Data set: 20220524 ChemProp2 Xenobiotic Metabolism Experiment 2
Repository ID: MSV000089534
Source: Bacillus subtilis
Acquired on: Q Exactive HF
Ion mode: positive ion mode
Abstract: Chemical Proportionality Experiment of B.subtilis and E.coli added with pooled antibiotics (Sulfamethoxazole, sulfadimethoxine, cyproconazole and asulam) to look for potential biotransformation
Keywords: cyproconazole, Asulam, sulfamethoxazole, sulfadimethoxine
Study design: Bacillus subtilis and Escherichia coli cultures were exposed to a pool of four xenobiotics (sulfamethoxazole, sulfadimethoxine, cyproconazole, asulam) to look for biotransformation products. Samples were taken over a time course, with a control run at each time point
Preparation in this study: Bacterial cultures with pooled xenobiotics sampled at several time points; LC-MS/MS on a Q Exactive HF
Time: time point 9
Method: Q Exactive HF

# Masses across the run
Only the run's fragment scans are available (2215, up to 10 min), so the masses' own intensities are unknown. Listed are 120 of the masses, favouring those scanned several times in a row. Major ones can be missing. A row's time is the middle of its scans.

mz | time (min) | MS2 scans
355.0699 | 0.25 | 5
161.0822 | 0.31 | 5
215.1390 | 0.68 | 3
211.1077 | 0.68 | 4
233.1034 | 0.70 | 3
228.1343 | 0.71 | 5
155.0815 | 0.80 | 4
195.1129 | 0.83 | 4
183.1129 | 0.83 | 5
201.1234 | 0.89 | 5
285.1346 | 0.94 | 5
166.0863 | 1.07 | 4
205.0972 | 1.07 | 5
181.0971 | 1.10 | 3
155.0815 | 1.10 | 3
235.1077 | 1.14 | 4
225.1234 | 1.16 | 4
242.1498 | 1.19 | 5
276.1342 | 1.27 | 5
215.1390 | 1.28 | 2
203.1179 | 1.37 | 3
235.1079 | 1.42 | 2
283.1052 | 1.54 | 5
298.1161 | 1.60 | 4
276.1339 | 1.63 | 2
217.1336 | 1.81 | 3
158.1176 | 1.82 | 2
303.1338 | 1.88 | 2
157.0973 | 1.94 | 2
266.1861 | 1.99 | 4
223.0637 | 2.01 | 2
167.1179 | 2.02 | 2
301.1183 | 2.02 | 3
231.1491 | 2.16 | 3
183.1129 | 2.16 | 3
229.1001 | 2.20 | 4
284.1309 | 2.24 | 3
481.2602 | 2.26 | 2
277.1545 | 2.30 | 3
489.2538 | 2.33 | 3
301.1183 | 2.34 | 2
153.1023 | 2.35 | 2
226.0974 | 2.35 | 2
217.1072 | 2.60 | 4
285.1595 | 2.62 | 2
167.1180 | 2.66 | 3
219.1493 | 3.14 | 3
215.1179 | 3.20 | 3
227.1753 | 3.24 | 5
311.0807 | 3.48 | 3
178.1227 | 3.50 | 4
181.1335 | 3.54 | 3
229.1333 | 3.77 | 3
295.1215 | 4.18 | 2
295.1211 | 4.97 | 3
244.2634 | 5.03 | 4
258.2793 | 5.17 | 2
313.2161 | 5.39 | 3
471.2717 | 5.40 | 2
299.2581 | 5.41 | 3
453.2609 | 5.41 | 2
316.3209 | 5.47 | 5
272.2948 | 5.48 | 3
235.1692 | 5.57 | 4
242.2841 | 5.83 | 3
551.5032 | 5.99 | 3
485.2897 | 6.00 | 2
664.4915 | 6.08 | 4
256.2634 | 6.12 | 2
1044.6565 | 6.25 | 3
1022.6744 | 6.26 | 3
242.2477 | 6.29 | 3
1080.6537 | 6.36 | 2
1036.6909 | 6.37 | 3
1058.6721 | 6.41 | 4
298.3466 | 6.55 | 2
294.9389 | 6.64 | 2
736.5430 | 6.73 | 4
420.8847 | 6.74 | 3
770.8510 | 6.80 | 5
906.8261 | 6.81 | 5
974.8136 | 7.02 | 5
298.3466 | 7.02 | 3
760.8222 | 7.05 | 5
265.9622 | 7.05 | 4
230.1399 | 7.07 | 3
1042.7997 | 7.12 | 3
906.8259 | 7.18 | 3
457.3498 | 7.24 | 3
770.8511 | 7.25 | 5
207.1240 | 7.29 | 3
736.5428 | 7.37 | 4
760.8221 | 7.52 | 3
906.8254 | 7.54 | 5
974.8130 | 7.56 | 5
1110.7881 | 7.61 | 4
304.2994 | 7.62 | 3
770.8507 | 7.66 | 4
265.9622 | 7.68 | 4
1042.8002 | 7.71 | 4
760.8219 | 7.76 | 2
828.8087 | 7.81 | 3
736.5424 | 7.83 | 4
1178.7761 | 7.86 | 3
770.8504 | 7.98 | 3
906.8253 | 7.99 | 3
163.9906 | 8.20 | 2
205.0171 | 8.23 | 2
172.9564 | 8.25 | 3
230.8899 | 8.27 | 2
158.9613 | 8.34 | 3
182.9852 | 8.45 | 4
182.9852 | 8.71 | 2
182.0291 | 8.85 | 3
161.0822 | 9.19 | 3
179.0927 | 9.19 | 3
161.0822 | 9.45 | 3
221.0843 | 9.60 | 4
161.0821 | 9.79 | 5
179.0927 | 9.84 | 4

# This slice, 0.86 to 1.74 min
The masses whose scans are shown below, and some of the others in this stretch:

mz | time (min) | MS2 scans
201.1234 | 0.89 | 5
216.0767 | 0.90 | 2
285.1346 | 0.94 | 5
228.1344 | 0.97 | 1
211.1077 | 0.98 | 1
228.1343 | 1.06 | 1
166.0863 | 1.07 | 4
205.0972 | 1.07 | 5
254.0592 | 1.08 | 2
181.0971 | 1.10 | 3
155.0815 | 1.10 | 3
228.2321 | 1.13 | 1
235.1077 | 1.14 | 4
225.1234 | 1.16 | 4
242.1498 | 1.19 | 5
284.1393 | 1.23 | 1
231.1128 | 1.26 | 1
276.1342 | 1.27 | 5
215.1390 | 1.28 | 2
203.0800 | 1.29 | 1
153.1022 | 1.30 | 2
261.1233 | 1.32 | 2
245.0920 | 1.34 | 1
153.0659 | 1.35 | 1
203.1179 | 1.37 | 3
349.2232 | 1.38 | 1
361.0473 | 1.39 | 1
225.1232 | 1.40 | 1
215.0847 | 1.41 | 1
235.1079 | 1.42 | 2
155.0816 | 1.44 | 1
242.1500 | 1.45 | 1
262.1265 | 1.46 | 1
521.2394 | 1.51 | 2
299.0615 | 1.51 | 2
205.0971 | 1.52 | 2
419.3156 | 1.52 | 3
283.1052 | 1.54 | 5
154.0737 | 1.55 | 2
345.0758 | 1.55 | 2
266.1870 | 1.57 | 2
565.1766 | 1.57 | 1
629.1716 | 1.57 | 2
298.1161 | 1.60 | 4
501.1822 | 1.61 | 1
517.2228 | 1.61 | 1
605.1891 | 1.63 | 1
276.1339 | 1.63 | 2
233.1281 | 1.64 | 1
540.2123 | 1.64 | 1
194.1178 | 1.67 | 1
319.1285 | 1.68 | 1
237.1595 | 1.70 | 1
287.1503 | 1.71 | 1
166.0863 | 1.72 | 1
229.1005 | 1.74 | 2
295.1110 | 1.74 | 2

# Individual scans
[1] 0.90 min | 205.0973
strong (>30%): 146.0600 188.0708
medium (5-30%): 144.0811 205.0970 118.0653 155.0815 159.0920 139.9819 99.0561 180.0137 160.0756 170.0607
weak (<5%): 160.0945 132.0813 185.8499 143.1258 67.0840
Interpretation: Neutral formula C11H12N2O2 ([M+H]+); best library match Tryptophan, SMILES NC(Cc1c[nH]c2ccccc12)C(=O)O. The spectrum does not separate it from O=C(O)CNCc1c[nH]c2ccccc12. Compound class: Indoles and derivatives.

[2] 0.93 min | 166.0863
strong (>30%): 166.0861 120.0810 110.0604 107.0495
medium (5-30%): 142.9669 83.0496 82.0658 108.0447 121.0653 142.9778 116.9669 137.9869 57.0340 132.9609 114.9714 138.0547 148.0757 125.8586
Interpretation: Likely formula C9H11NO2 ([M+H]+, ion C9H12NO2+).

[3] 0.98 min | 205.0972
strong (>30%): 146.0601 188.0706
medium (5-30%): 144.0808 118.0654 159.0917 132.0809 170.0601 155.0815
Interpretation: C11H12N2O2, seen as [M+H]+. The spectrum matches Tryptophan, NC(Cc1c[nH]c2ccccc12)C(=O)O (MSI level 2). Ambiguous: O=C(O)CNCc1c[nH]c2ccccc12 fits too. Belongs to Indoles and derivatives.

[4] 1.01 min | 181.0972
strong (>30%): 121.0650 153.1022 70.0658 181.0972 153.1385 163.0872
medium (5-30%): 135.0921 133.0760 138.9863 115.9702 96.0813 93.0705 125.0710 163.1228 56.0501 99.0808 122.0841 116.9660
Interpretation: Ion formula C9H13N2O2+; adduct and structure open.

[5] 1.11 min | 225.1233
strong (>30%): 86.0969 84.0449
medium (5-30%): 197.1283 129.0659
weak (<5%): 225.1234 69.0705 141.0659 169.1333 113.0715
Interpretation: Ion formula C11H17N2O3+; adduct and structure open. Class: Carboxylic acids and derivatives.

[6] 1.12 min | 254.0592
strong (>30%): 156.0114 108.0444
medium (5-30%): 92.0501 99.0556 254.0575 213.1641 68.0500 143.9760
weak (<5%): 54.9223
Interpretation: Likely formula C10H11N3O3S ([M+H]+, ion C10H12N3O3S+). Class: Benzene and substituted derivatives.

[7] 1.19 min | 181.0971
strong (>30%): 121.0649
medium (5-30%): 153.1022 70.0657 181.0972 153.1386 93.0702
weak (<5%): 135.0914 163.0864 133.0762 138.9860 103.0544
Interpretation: Ion formula C9H13N2O2+; adduct and structure open.

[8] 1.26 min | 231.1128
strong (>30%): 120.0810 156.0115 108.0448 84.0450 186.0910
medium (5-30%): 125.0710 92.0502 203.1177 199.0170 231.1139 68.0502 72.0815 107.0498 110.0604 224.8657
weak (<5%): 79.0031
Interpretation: Ion formula C13H15N2O2+; adduct and structure open.
Chance of each structure:
4-amino-5-(2,3-dihydroindol-1-yl)-5-oxopentanoic acid, NC(CCC(=O)O)C(=O)N1CCc2ccccc21 as [M+H-H2O]+, p=0.19
3-(1,3-dihydroisoindol-2-yl)piperidine-2,6-dione, O=C1CCC(N2Cc3ccccc3C2)C(=O)N1 as [M+H]+, p=0.08
O=C1NC2CCC(=O)N2C1Cc1ccccc1 as [M+H]+, p=0.07
N-(2-hydroxy-2-phenylethyl)-5-oxopyrrolidine-2-carboxamide, O=C1CCC(C(=O)NCC(O)c2ccccc2)N1 as [M+H-H2O]+, p=0.04
something else, p=0.62

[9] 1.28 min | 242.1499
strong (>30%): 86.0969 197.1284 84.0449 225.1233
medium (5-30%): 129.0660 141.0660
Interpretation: Tentatively CC(C)CC1NC(=O)C(CCC(N)=O)NC1=O or a related isomer (C11H19N3O3, [M+H]+). Class: Carboxylic acids and derivatives.

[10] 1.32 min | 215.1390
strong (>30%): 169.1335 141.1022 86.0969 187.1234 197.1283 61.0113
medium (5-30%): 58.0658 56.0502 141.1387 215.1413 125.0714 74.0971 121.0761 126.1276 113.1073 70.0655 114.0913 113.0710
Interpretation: Likely formula C10H18N2O3 ([M+H]+, ion C10H19N2O3+).
Chance of each structure for C10H18N2O3 [M+H]+:
3-butan-2-yl-6-(1-hydroxyethyl)piperazine-2,5-dione, CCC(C)C1NC(=O)C(C(C)O)NC1=O (in silico), p=0.09
CC(C)CC1NC(=O)C(C(C)O)NC1=O, p=0.07
something else, p=0.84

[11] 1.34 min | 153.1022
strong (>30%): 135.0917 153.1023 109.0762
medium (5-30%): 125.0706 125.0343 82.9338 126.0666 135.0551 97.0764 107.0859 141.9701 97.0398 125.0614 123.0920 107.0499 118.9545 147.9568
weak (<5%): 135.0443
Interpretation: Ion formula C8H13N2O+; adduct and structure open.

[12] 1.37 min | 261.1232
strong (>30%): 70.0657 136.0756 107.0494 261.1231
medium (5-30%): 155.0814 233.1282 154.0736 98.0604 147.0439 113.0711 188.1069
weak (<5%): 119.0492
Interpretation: Level 2: cyclo(tyrosyl-prolyl) | C14H16N2O3 | [M+H]+ | c1(CC2N=C(O)C3CCCN3C2=O)ccc(O)cc1. Belongs to Organic acids and derivatives / Carboxylic acids and derivatives.

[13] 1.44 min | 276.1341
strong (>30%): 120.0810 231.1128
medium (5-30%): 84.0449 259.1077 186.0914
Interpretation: Ion formula C14H18N3O3+; adduct and structure open. Class: Carboxylic acids and derivatives.

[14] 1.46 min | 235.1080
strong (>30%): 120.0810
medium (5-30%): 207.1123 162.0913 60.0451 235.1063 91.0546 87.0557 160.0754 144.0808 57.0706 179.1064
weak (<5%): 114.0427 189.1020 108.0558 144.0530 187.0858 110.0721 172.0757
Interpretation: Tentatively CYCLO(-PHE-SER), O=C1NC(Cc2ccccc2)C(=O)NC1CO or a related isomer (C12H14N2O3, [M+H]+). Class: Carboxylic acids and derivatives.

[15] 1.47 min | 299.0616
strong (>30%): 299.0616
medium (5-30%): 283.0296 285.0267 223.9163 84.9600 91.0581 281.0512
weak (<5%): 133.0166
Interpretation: Likely metal adduct ion.

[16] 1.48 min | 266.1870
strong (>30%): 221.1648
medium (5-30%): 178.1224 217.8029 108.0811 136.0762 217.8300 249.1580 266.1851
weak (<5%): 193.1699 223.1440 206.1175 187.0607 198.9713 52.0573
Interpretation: Best ion formula, uncertain: C14H24N3O2+.

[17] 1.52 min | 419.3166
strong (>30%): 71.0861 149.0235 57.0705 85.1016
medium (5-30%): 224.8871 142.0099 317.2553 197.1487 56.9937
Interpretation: Likely formula C26H42O4 ([M+H]+, ion C26H43O4+). Class: Benzene and substituted derivatives.

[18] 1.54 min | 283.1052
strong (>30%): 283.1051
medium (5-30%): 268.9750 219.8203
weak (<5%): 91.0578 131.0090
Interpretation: Ion formula C14H16N2NaO3+; adduct and structure open. Another ion of the same compound would help confirm this.

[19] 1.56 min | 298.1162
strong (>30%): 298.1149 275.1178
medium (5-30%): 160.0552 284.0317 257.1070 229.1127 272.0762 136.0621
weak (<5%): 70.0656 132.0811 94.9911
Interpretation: Ion formula C14H17N3NaO3+; adduct and structure open. Another ion of the same compound would help confirm this. Much of the strong signal is not assigned to this ion.

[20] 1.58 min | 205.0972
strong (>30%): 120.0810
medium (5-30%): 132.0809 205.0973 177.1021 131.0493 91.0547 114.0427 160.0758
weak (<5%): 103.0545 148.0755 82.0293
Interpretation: Tentatively O=C1CNC(=O)C(Cc2ccccc2)N1 or a related isomer (C11H12N2O2, [M+H]+). Class: Carboxylic acids and derivatives.

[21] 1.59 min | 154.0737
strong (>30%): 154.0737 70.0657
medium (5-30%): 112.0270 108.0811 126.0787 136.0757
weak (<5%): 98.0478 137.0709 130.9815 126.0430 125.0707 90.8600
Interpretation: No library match. No formula scored well. Neutral losses: C3H6 to 112.0270. Low-mass fragments fit 108.0811 C7H10N+.

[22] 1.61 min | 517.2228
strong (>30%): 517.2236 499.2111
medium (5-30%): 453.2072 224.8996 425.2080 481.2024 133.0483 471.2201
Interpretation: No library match. No formula scored well. Neutral losses: 2 H2O to 481.2024, CH2O2 + H2O to 453.2072.

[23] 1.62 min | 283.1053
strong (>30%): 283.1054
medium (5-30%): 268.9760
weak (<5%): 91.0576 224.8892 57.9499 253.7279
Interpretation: Ion formula C14H16N2NaO3+; adduct and structure open. Another ion of the same compound would help confirm this.

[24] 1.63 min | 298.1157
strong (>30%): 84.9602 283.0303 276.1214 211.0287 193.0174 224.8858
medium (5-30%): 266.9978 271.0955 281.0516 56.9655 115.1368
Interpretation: Ion formula C14H17N3NaO3+; adduct and structure open. Another ion of the same compound would help confirm this. Much of the strong signal is not assigned to this ion.

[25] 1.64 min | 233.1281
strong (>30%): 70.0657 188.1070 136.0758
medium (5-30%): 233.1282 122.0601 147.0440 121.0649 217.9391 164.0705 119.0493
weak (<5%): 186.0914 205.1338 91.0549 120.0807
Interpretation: Ion formula C13H17N2O2+; adduct and structure open.

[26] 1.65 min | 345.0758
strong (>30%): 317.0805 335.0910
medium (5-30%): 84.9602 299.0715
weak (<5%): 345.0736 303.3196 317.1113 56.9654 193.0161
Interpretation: Best ion formula, uncertain: C21H13O5+.

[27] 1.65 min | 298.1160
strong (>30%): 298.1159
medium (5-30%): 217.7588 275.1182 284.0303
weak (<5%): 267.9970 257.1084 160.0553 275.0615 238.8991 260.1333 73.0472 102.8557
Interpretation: Ion formula C14H17N3NaO3+; adduct and structure open. Another ion of the same compound would help confirm this.

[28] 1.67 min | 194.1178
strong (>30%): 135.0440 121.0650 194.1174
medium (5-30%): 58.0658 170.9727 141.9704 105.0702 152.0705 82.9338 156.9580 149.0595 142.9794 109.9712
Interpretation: Likely formula C11H15NO2 ([M+H]+, ion C11H16NO2+).

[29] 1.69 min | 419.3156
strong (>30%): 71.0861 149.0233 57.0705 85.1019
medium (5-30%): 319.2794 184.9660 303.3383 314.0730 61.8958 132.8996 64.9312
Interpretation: Likely formula C26H42O4 ([M+H]+, ion C26H43O4+). Class: Benzene and substituted derivatives.

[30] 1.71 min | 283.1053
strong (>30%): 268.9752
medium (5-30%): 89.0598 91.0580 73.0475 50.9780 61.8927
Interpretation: Ion formula C14H16N2NaO3+; adduct and structure open. Another ion of the same compound would help confirm this. Much of the strong signal is not assigned to this ion.

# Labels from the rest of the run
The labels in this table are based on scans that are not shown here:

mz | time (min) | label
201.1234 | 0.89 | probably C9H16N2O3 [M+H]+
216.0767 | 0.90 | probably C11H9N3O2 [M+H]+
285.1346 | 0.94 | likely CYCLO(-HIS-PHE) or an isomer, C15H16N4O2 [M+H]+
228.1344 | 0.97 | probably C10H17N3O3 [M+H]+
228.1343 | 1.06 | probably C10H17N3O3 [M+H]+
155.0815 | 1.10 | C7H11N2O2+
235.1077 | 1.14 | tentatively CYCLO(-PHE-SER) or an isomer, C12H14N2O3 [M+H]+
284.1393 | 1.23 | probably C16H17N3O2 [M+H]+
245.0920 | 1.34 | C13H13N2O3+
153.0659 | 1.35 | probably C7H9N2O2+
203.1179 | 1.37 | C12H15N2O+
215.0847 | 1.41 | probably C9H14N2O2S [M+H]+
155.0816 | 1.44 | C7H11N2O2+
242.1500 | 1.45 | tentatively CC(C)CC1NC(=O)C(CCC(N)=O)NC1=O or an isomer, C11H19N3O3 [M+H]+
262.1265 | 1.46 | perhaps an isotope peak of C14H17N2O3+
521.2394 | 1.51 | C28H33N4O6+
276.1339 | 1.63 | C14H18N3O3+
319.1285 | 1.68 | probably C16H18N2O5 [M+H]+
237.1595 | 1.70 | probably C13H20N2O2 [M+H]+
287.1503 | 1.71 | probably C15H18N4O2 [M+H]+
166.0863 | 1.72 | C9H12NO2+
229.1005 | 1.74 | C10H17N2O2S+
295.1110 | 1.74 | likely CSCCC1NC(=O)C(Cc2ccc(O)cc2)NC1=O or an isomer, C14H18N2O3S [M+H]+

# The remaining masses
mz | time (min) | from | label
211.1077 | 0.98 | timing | probably [M+H-NH3]+ of the molecule that gives 228.1343 (C10H17N3O3)
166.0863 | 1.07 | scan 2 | probably C9H11NO2 [M+H]+
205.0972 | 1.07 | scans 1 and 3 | putatively Tryptophan or an isomer, C11H12N2O2 [M+H]+
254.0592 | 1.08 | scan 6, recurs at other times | probably C10H11N3O3S [M+H]+ (perhaps background, or a peak's tail)
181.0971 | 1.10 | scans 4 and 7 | C9H13N2O2+
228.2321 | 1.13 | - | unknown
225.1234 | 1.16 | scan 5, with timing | probably [M+H-NH3]+ of the molecule that gives 242.1498 (tentatively CC(C)CC1NC(=O)C(CCC(N)=O)NC1=O or an isomer)
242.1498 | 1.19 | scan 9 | tentatively CC(C)CC1NC(=O)C(CCC(N)=O)NC1=O or an isomer, C11H19N3O3 [M+H]+
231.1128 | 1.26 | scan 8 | C13H15N2O2+
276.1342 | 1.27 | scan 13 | C14H18N3O3+
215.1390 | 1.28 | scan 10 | probably C10H18N2O3 [M+H]+
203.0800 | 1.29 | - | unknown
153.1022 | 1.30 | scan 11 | C8H13N2O+
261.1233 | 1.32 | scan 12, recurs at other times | putatively cyclo(tyrosyl-prolyl), C14H16N2O3 [M+H]+ (perhaps background, or a peak's tail)
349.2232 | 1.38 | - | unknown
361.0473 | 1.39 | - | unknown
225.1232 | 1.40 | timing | probably [M+H-NH3]+ of the molecule that gives 242.1500 (tentatively CC(C)CC1NC(=O)C(CCC(N)=O)NC1=O or an isomer)
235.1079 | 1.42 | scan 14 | tentatively CYCLO(-PHE-SER) or an isomer, C12H14N2O3 [M+H]+
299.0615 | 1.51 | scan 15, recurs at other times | probably a metal adduct ion (perhaps background, or a peak's tail)
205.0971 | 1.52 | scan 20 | tentatively O=C1CNC(=O)C(Cc2ccccc2)N1 or an isomer, C11H12N2O2 [M+H]+
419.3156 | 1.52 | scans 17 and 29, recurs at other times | probably C26H42O4 [M+H]+ (perhaps background, or a peak's tail)
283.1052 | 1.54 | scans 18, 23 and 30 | probably C14H16N2NaO3+
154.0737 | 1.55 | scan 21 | unknown
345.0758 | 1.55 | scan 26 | tentatively C21H13O5+
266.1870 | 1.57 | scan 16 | tentatively C14H24N3O2+
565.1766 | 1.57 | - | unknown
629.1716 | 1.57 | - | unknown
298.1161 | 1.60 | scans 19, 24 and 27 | probably C14H17N3NaO3+ (the spectrum may be mixed)
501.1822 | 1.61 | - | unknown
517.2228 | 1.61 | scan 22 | unknown
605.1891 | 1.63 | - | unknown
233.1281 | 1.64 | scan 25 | C13H17N2O2+
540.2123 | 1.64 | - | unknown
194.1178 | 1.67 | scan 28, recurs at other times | probably C11H15NO2 [M+H]+ (perhaps background, or a peak's tail)

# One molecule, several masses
- At 1.06 min, 2 masses probably come from one molecule, C10H17N3O3: 228.1343 [M+H]+ and 211.1077 [M+H-NH3]+.
- At 1.19 min, 2 masses probably come from one molecule, tentatively CC(C)CC1NC(=O)C(CCC(N)=O)NC1=O or an isomer (C11H19N3O3): 242.1498 [M+H]+ and 225.1234 [M+H-NH3]+.
- At 1.45 min, 2 masses probably come from one molecule, tentatively CC(C)CC1NC(=O)C(CCC(N)=O)NC1=O or an isomer (C11H19N3O3): 242.1500 [M+H]+ and 225.1232 [M+H-NH3]+.